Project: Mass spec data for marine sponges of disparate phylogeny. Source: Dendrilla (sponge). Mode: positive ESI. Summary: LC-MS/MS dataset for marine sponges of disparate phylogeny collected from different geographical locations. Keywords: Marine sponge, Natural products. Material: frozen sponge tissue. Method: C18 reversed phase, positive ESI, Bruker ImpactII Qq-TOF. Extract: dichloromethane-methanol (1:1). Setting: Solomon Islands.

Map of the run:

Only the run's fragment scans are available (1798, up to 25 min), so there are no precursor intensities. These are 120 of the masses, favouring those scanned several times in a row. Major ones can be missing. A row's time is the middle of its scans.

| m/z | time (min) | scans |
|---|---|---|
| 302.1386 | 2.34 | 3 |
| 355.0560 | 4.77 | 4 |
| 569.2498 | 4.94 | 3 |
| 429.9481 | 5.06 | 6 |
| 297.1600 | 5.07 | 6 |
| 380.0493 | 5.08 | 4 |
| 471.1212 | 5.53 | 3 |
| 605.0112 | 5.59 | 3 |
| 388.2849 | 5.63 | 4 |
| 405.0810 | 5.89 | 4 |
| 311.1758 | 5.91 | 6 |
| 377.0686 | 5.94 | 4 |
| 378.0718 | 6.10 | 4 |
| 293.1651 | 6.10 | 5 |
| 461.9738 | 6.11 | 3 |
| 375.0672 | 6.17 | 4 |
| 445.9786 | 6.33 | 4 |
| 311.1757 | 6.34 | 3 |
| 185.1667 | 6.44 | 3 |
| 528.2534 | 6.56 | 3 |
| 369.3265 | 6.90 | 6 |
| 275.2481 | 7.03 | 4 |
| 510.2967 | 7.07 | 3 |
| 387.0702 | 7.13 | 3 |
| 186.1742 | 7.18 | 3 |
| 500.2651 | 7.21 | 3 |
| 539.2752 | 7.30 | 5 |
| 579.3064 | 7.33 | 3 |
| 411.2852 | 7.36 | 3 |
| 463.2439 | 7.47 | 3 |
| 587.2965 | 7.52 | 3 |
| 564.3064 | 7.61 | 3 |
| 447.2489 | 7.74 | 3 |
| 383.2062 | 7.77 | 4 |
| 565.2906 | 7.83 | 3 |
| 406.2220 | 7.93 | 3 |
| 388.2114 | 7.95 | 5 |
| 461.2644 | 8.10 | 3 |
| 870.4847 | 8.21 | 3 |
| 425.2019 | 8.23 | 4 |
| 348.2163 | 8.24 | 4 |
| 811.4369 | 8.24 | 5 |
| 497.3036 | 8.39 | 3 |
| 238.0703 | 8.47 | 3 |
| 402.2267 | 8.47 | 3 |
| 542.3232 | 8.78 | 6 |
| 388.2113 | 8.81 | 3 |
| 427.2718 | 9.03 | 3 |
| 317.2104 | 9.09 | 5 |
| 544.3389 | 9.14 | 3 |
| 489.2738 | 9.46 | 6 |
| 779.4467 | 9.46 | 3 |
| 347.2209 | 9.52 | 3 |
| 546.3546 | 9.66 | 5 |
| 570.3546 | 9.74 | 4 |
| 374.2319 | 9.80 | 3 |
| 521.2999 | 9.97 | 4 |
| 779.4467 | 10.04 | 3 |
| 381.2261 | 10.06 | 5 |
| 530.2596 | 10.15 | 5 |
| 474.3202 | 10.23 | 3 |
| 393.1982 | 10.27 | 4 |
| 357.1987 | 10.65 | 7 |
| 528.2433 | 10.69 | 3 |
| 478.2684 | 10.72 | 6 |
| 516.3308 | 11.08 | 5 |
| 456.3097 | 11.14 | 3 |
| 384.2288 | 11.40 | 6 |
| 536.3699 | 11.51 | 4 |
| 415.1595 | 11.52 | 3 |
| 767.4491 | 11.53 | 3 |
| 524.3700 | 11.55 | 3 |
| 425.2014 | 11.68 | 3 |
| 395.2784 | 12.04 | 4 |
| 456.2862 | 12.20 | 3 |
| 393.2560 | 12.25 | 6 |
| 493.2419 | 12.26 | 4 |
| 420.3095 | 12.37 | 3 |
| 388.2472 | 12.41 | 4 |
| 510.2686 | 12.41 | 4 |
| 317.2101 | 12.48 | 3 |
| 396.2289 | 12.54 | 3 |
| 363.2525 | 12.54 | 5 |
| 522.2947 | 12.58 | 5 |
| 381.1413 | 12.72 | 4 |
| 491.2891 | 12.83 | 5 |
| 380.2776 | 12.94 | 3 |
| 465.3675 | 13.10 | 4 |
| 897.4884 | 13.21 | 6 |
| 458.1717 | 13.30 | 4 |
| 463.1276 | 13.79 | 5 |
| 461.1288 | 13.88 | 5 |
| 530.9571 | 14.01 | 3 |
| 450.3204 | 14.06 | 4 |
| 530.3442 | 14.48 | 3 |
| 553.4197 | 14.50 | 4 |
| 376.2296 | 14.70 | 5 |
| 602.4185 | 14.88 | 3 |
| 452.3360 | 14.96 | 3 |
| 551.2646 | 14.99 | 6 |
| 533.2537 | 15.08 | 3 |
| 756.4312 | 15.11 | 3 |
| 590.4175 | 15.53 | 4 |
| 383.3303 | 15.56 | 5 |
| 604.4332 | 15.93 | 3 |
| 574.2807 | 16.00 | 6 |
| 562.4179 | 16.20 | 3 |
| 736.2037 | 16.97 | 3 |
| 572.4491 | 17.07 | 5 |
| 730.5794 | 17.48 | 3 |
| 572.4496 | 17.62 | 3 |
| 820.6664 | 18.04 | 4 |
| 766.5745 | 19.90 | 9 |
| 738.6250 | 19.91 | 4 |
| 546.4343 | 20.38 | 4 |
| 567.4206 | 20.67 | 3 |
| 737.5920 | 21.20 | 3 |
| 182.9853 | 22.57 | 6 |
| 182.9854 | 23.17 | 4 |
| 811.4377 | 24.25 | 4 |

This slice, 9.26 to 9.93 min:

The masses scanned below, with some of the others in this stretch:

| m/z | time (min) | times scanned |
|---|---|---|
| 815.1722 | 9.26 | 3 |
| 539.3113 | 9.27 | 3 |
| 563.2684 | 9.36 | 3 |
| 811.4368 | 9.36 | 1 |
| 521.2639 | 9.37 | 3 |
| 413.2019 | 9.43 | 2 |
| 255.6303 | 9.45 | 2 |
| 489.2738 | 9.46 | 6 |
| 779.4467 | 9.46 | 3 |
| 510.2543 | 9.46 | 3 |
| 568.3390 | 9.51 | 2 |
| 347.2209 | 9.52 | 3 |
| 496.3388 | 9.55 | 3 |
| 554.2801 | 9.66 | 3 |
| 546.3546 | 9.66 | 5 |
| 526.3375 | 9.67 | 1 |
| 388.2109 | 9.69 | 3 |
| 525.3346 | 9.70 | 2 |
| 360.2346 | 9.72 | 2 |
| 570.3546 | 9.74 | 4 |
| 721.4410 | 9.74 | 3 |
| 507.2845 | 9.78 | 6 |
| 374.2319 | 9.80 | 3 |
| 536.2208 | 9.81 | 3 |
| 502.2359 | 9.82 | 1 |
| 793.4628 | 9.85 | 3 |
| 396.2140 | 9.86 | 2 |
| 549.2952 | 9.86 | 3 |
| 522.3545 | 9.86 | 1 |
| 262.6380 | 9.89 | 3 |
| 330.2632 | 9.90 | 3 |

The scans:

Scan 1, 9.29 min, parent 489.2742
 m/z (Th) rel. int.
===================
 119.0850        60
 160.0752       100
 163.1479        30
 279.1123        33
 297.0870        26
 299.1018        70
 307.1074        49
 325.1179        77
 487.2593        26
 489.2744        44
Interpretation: Tentative composition C30H37N2O4+.
Assigned peaks: 489.2744 C30H37N2O4+ (precursor) | 325.1179 C18H17N2O4+ | 307.1074 C18H15N2O3+ | 299.1018 C16H15N2O4+ | 297.0870 C16H13N2O4+ | 279.1123 C17H15N2O2+ | 163.1479 C12H19+ | 160.0752 C10H10NO+ | 119.0850 C9H11+

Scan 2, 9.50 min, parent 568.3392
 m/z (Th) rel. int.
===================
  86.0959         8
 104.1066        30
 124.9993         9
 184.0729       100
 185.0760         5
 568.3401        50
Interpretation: lysophosphatidylcholine; LPC 22:6; C30H50NO7P; [M+H]+. Double-bond position and branching are not determined.
Assigned peaks: 568.3401 C30H51NO7P+ (precursor) | 184.0729 C5H15NO4P+ | 124.9993 C2H6O4P+ | 104.1066 C5H14NO+ | 86.0959 C5H12N+

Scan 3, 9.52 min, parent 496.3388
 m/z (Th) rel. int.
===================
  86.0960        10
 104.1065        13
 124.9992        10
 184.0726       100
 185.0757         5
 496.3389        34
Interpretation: LPC 16:0, C24H50NO7P, [M+H]+; lysophosphatidylcholine by its class-specific fragments. Branching and the place of the chain on the backbone are not determined.
Assigned peaks: 496.3389 C24H51NO7P+ (precursor) | 184.0726 C5H15NO4P+ | 124.9992 C2H6O4P+ | 104.1065 C5H14NO+ | 86.0960 C5H12N+

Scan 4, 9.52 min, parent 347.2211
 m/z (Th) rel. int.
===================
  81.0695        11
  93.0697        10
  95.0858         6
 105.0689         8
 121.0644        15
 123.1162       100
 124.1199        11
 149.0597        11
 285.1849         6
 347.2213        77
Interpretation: Ion C21H31O4+, likely [M+H]+ of C21H30O4; structure open.
Assigned peaks: 347.2213 C21H31O4+ (precursor) | 285.1849 C19H25O2+ (loss of C2H6O2) | 149.0597 C9H9O2+ | 123.1162 C9H15+ | 121.0644 C8H9O+ | 105.0689 C8H9+ | 95.0858 C7H11+ | 93.0697 C7H9+ | 81.0695 C6H9+

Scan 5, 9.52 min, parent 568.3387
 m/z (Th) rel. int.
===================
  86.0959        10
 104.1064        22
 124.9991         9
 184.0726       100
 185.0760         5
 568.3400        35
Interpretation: Level 3: LPC 22:6 | C30H50NO7P | [M+H]+.
Assigned peaks: 568.3400 C30H51NO7P+ (precursor) | 184.0726 C5H15NO4P+ | 124.9991 C2H6O4P+ | 104.1064 C5H14NO+ | 86.0959 C5H12N+

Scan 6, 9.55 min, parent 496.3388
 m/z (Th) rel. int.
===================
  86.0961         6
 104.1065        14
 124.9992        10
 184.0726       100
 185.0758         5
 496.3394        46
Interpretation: [M+H]+ of LPC 16:0, C24H50NO7P (rule-based lipid annotation).
Assigned peaks: 496.3394 C24H51NO7P+ (precursor) | 184.0726 C5H15NO4P+ | 124.9992 C2H6O4P+ | 104.1065 C5H14NO+ | 86.0961 C5H12N+

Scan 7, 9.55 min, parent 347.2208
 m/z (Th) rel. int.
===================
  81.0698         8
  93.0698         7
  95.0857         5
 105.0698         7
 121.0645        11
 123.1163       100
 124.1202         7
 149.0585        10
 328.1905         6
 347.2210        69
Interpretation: Ion C21H31O4+, likely [M+H]+ of C21H30O4; structure open.
Assigned peaks: 347.2210 C21H31O4+ (precursor) | 149.0585 C9H9O2+ | 123.1163 C9H15+ | 121.0645 C8H9O+ | 105.0698 C8H9+ | 95.0857 C7H11+ | 93.0698 C7H9+ | 81.0698 C6H9+

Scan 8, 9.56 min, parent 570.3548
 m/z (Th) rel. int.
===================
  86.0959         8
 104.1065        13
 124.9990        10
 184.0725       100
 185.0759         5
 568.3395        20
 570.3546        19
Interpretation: Lipid: LPC 22:5 (C30H52NO7P, [M+H]+). The chain is known only by its carbons and double bonds.
Assigned peaks: 570.3546 C30H53NO7P+ (precursor) | 184.0725 C5H15NO4P+ | 124.9990 C2H6O4P+ | 104.1065 C5H14NO+ | 86.0959 C5H12N+

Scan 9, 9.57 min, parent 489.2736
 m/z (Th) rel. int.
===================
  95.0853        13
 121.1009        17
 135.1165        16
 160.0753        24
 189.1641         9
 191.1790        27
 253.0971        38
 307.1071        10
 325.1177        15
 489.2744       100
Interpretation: Tentative composition C30H37N2O4+.
Assigned peaks: 489.2744 C30H37N2O4+ (precursor) | 325.1177 C18H17N2O4+ | 307.1071 C18H15N2O3+ | 253.0971 C15H13N2O2+ | 191.1790 C14H23+ | 189.1641 C14H21+ | 160.0753 C10H10NO+ | 135.1165 C10H15+ | 121.1009 C9H13+ | 95.0853 C7H11+

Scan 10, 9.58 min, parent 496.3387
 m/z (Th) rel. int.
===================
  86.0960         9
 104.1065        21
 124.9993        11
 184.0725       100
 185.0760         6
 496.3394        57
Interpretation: [M+H]+ of LPC 16:0, C24H50NO7P (rule-based lipid annotation). The spectrum gives chain length, not branching or attachment site.
Assigned peaks: 496.3394 C24H51NO7P+ (precursor) | 184.0725 C5H15NO4P+ | 124.9993 C2H6O4P+ | 104.1065 C5H14NO+ | 86.0960 C5H12N+

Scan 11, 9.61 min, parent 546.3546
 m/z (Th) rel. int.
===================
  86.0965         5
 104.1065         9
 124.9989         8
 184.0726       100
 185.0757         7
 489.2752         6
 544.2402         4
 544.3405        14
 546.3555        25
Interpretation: lysophosphatidylcholine; LPC 20:3; C28H52NO7P; [M+H]+. The chain is known only by its carbons and double bonds.
Assigned peaks: 546.3555 C28H53NO7P+ (precursor) | 184.0726 C5H15NO4P+ | 124.9989 C2H6O4P+ | 104.1065 C5H14NO+ | 86.0965 C5H12N+

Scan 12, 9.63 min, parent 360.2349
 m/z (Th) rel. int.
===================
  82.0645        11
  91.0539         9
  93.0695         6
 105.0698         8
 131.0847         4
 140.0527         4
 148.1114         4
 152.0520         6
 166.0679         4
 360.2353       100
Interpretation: Tentatively Curacin D, C=CCC(CCC=CC=CCCC=CC1CSC(C2CC2C)=N1)OC or a related isomer (C22H33NOS, [M+H]+).
Assigned peaks: 360.2353 C22H34NOS+ (precursor) | 166.0679 C9H12NS+ | 152.0520 C8H10NS+ | 148.1114 C10H14N+ | 140.0527 C7H10NS+ | 131.0847 C10H11+ | 105.0698 C8H9+ | 93.0695 C7H9+ | 91.0539 C7H7+ | 82.0645 C5H8N+
Ranked candidates for C22H33NOS [M+H]+: Curacin D, C=CCC(CCC=CC=CCCC=CC1CSC(C2CC2C)=N1)OC, p=0.40 | C=CCC(O)CCC(C)=CC=CCCC=CC1CSC(C2CC2C)=N1, p=0.07 | C=CCC(CCC(C)=CC=CCCC=CC1CSC(C2CC2)=N1)OC, p=0.07 | CC12CCC(O)CC1CCC1C2CCC2(C)C(c3cscn3)CCC12, p=0.03 | other, p=0.43

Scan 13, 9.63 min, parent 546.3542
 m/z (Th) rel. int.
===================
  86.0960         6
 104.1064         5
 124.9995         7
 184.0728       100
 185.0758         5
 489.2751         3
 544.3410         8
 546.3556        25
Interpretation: [M+H]+ of LPC 20:3, C28H52NO7P (rule-based lipid annotation). Double-bond position and branching are not determined.
Assigned peaks: 546.3556 C28H53NO7P+ (precursor) | 184.0728 C5H15NO4P+ | 124.9995 C2H6O4P+ | 104.1064 C5H14NO+ | 86.0960 C5H12N+

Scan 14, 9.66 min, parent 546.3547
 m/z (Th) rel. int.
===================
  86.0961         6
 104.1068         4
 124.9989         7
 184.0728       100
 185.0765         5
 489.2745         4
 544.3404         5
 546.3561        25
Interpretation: LPC 20:3, C28H52NO7P, [M+H]+; lysophosphatidylcholine by its class-specific fragments. The chain is known only by its carbons and double bonds.
Assigned peaks: 546.3561 C28H53NO7P+ (precursor) | 184.0728 C5H15NO4P+ | 124.9989 C2H6O4P+ | 104.1068 C5H14NO+ | 86.0961 C5H12N+

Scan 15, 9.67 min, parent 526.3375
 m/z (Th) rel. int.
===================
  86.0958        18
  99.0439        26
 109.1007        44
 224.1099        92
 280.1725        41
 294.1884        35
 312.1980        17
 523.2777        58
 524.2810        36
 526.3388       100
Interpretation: By mass alone: 109.1007 C8H13+, 99.0439 C5H7O2+, 86.0958 C5H12N+. Possible markers: 86.0958 (leucine or isoleucine immonium). No confident formula. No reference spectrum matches.

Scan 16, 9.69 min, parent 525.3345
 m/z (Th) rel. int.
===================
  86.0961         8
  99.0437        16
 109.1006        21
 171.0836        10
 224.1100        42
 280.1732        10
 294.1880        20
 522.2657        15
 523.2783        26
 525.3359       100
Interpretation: By mass alone: 109.1006 C8H13+, 99.0437 C5H7O2+, 86.0961 C5H12N+. Possible markers: 86.0961 (leucine or isoleucine immonium). No confident formula. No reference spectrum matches.

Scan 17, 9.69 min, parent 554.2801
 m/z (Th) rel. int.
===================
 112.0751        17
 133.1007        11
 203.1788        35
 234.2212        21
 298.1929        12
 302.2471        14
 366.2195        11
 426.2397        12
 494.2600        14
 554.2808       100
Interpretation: Mass differences fit C2H4O2 to 494.2600. By mass alone: 133.1007 C10H13+. No confident formula. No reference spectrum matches.

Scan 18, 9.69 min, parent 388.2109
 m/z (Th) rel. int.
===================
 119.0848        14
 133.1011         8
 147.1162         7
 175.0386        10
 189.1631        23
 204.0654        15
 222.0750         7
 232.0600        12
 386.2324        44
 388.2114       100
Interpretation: By mass alone: 147.1162 C11H15+, 133.1011 C10H13+, 119.0848 C9H11+. No confident formula. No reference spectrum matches.

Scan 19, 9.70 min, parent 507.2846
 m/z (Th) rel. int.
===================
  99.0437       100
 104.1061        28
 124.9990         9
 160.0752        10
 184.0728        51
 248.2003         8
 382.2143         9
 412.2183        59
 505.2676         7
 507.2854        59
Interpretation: By mass alone: 104.1061 C5H14NO+, 99.0437 C5H7O2+. Possible markers: 104.1061 (choline). No confident formula. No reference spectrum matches.

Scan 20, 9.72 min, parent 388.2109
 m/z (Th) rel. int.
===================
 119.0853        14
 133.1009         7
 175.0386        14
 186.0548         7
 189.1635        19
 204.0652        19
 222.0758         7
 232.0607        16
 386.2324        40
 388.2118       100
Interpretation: Tentative composition C22H30NO5+. The call may need more than this one scan.
Assigned peaks: 388.2118 C22H30NO5+ (precursor) | 232.0607 C12H10NO4+ | 222.0758 C11H12NO4+ | 204.0652 C11H10NO3+ | 189.1635 C14H21+ | 186.0548 C11H8NO2+ | 175.0386 C10H7O3+ | 133.1009 C10H13+ | 119.0853 C9H11+

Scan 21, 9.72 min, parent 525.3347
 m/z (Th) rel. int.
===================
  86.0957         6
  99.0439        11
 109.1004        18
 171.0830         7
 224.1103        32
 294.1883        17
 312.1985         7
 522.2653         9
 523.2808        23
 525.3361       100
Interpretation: By mass alone: 109.1004 C8H13+, 99.0439 C5H7O2+, 86.0957 C5H12N+. Possible markers: 86.0957 (leucine or isoleucine immonium). No confident formula. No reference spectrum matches.

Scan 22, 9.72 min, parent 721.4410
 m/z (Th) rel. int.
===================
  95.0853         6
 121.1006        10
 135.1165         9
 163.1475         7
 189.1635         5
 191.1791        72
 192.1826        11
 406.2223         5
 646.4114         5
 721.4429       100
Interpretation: By mass alone: 163.1475 C12H19+, 135.1165 C10H15+, 121.1006 C9H13+, 95.0853 C7H11+. Candidate ion formulas, none certain: C42H61N2O8+, score 0.18. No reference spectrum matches.

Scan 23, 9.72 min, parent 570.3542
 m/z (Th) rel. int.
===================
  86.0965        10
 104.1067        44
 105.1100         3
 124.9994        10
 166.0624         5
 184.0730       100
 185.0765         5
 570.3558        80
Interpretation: lysophosphatidylcholine; LPC 22:5; C30H52NO7P; [M+H]+. Double-bond position and branching are not determined.
Assigned peaks: 570.3558 C30H53NO7P+ (precursor) | 184.0730 C5H15NO4P+ | 166.0624 C5H13NO3P+ | 124.9994 C2H6O4P+ | 104.1067 C5H14NO+ | 86.0965 C5H12N+

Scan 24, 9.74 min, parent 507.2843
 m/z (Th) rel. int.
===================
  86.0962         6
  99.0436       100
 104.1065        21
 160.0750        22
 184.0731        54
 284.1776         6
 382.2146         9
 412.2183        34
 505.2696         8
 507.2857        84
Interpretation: By mass alone: 104.1065 C5H14NO+, 86.0962 C5H12N+. Possible markers: 104.1065 (choline). No confident formula. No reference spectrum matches.

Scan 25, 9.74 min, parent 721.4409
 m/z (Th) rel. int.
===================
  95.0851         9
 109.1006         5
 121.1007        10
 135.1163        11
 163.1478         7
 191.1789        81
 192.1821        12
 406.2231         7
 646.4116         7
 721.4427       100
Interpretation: By mass alone: 163.1478 C12H19+, 135.1163 C10H15+, 121.1007 C9H13+, 109.1006 C8H13+, 95.0851 C7H11+. No confident formula. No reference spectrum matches.

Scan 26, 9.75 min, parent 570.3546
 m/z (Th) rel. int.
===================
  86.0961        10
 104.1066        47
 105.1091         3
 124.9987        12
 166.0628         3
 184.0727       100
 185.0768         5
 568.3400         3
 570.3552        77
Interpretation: LPC 22:5, C30H52NO7P, [M+H]+; lysophosphatidylcholine by its class-specific fragments. The chain is known only by its carbons and double bonds.
Assigned peaks: 570.3552 C30H53NO7P+ (precursor) | 184.0727 C5H15NO4P+ | 124.9987 C2H6O4P+ | 104.1066 C5H14NO+ | 86.0961 C5H12N+

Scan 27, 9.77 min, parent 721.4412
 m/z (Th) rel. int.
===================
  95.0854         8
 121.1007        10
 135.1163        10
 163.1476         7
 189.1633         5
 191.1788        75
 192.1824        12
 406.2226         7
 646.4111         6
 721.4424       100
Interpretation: By mass alone: 163.1476 C12H19+, 135.1163 C10H15+, 121.1007 C9H13+, 95.0854 C7H11+. Candidate ion formulas, none certain: C42H61N2O8+, score 0.20. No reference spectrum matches.

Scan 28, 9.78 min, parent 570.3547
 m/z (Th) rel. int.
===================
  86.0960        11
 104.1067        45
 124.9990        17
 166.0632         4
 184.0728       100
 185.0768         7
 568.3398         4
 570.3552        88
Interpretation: Fragments are those of a lysophosphatidylcholine. Mass fits LPC 22:5, C30H52NO7P, as [M+H]+.
Assigned peaks: 570.3552 C30H53NO7P+ (precursor) | 184.0728 C5H15NO4P+ | 124.9990 C2H6O4P+ | 104.1067 C5H14NO+ | 86.0960 C5H12N+

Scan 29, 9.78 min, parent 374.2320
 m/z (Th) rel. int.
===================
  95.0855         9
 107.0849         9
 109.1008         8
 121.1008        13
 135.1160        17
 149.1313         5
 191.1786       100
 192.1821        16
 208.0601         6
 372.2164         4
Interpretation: Tentative composition C22H32NO4+.
Assigned peaks: 208.0601 C10H10NO4+ | 191.1786 C14H23+ | 149.1313 C11H17+ | 135.1160 C10H15+ | 121.1008 C9H13+ | 109.1008 C8H13+ | 107.0849 C8H11+ | 95.0855 C7H11+

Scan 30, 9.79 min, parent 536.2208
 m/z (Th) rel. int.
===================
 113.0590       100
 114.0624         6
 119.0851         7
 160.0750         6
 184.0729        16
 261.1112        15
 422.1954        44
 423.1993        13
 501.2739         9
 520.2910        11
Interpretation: By mass alone: 119.0851 C9H11+. No confident formula. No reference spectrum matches.

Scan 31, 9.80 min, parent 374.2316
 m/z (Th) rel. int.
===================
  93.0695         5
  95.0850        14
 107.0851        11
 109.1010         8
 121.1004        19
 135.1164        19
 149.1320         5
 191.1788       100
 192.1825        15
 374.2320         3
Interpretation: Tentative composition C22H32NO4+.
Assigned peaks: 374.2320 C22H32NO4+ (precursor) | 191.1788 C14H23+ | 149.1320 C11H17+ | 135.1164 C10H15+ | 121.1004 C9H13+ | 109.1010 C8H13+ | 107.0851 C8H11+ | 95.0850 C7H11+ | 93.0695 C7H9+

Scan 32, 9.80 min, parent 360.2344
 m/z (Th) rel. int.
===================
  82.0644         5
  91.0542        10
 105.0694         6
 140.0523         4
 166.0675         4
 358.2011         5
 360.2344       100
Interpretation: Tentative composition C22H34NOS+.
Assigned peaks: 360.2344 C22H34NOS+ (precursor) | 166.0675 C9H12NS+ | 140.0523 C7H10NS+ | 105.0694 C8H9+ | 91.0542 C7H7+ | 82.0644 C5H8N+
Ranked candidates for C22H33NOS [M+H]+: Curacin D, C=CCC(CCC=CC=CCCC=CC1CSC(C2CC2C)=N1)OC, p=0.46 | other, p=0.54

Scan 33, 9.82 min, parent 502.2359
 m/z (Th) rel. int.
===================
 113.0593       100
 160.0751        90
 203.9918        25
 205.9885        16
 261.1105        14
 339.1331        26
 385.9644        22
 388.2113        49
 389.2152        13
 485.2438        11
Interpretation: By mass alone: 113.0593 C6H9O2+. No confident formula. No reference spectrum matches.

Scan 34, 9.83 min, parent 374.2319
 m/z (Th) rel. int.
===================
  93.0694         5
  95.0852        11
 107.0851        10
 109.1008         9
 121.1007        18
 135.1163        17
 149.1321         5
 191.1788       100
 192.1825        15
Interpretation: Tentative composition C22H32NO4+.
Assigned peaks: 191.1788 C14H23+ | 149.1321 C11H17+ | 135.1163 C10H15+ | 121.1007 C9H13+ | 109.1008 C8H13+ | 107.0851 C8H11+ | 95.0852 C7H11+ | 93.0694 C7H9+

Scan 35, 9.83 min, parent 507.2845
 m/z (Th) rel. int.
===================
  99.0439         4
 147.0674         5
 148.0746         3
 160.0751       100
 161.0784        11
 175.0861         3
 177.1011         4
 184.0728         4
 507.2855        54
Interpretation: Tentative composition C30H39N2O5+.
Assigned peaks: 507.2855 C30H39N2O5+ (precursor) | 160.0751 C10H10NO+

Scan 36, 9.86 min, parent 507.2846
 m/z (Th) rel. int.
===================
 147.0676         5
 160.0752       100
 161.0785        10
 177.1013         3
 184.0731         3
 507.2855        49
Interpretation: Tentative composition C30H39N2O5+.
Assigned peaks: 507.2855 C30H39N2O5+ (precursor) | 160.0752 C10H10NO+

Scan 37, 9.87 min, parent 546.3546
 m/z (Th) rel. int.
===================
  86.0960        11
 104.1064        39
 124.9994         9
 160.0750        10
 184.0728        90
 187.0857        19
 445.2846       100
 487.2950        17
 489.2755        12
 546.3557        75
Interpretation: LPC 20:3, C28H52NO7P, [M+H]+; lysophosphatidylcholine by its class-specific fragments.
Assigned peaks: 546.3557 C28H53NO7P+ (precursor) | 445.2846 C27H42O3P+ | 184.0728 C5H15NO4P+ | 160.0750 C10H10NO+ | 124.9994 C2H6O4P+ | 104.1064 C5H14NO+ | 86.0960 C5H12N+

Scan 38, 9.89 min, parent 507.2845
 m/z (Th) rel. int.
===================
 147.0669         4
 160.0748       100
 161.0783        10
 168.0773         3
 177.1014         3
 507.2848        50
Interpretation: Tentative composition C30H39N2O5+.
Assigned peaks: 507.2848 C30H39N2O5+ (precursor) | 160.0748 C10H10NO+

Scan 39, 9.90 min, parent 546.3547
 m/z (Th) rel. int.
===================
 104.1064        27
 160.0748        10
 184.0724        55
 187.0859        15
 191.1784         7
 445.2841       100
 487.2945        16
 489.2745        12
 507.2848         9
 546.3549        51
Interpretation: LPC 20:3, C28H52NO7P, [M+H]+; lysophosphatidylcholine by its class-specific fragments.
Assigned peaks: 546.3549 C28H53NO7P+ (precursor) | 445.2841 C27H42O3P+ | 191.1784 C14H23+ | 184.0724 C5H15NO4P+ | 160.0748 C10H10NO+ | 104.1064 C5H14NO+

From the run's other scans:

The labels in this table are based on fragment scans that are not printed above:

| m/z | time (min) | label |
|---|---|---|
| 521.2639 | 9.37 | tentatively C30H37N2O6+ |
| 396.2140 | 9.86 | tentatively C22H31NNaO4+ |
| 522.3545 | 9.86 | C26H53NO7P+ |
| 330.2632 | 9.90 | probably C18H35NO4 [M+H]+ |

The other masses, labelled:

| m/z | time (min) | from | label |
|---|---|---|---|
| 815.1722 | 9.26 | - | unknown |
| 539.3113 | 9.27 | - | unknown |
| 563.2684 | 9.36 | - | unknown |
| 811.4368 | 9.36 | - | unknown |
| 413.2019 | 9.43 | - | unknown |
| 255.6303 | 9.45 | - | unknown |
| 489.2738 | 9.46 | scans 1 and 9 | tentatively C30H37N2O4+ |
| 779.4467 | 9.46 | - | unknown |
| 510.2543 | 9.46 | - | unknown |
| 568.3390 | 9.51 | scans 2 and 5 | LPC 22:6, C30H50NO7P [M+H]+ |
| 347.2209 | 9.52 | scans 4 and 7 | probably C21H30O4 [M+H]+ |
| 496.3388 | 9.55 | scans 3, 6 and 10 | LPC 16:0, C24H50NO7P [M+H]+ |
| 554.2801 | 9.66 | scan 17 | unknown |
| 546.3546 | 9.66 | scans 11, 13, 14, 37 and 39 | LPC 20:3, C28H52NO7P [M+H]+ |
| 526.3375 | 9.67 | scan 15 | unknown |
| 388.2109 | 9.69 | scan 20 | tentatively C22H30NO5+ |
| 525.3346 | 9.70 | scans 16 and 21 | unknown |
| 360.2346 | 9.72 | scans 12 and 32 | tentatively Curacin D or an isomer, C22H33NOS [M+H]+ |
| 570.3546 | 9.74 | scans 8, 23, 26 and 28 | LPC 22:5, C30H52NO7P [M+H]+ |
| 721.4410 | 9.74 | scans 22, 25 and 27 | unknown |
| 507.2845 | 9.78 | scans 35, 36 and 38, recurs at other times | tentatively C30H39N2O5+ (perhaps background, or a peak's tail) |
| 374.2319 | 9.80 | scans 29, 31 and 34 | tentatively C22H32NO4+ |
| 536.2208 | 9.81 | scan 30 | unknown |
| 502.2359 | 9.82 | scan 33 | unknown |
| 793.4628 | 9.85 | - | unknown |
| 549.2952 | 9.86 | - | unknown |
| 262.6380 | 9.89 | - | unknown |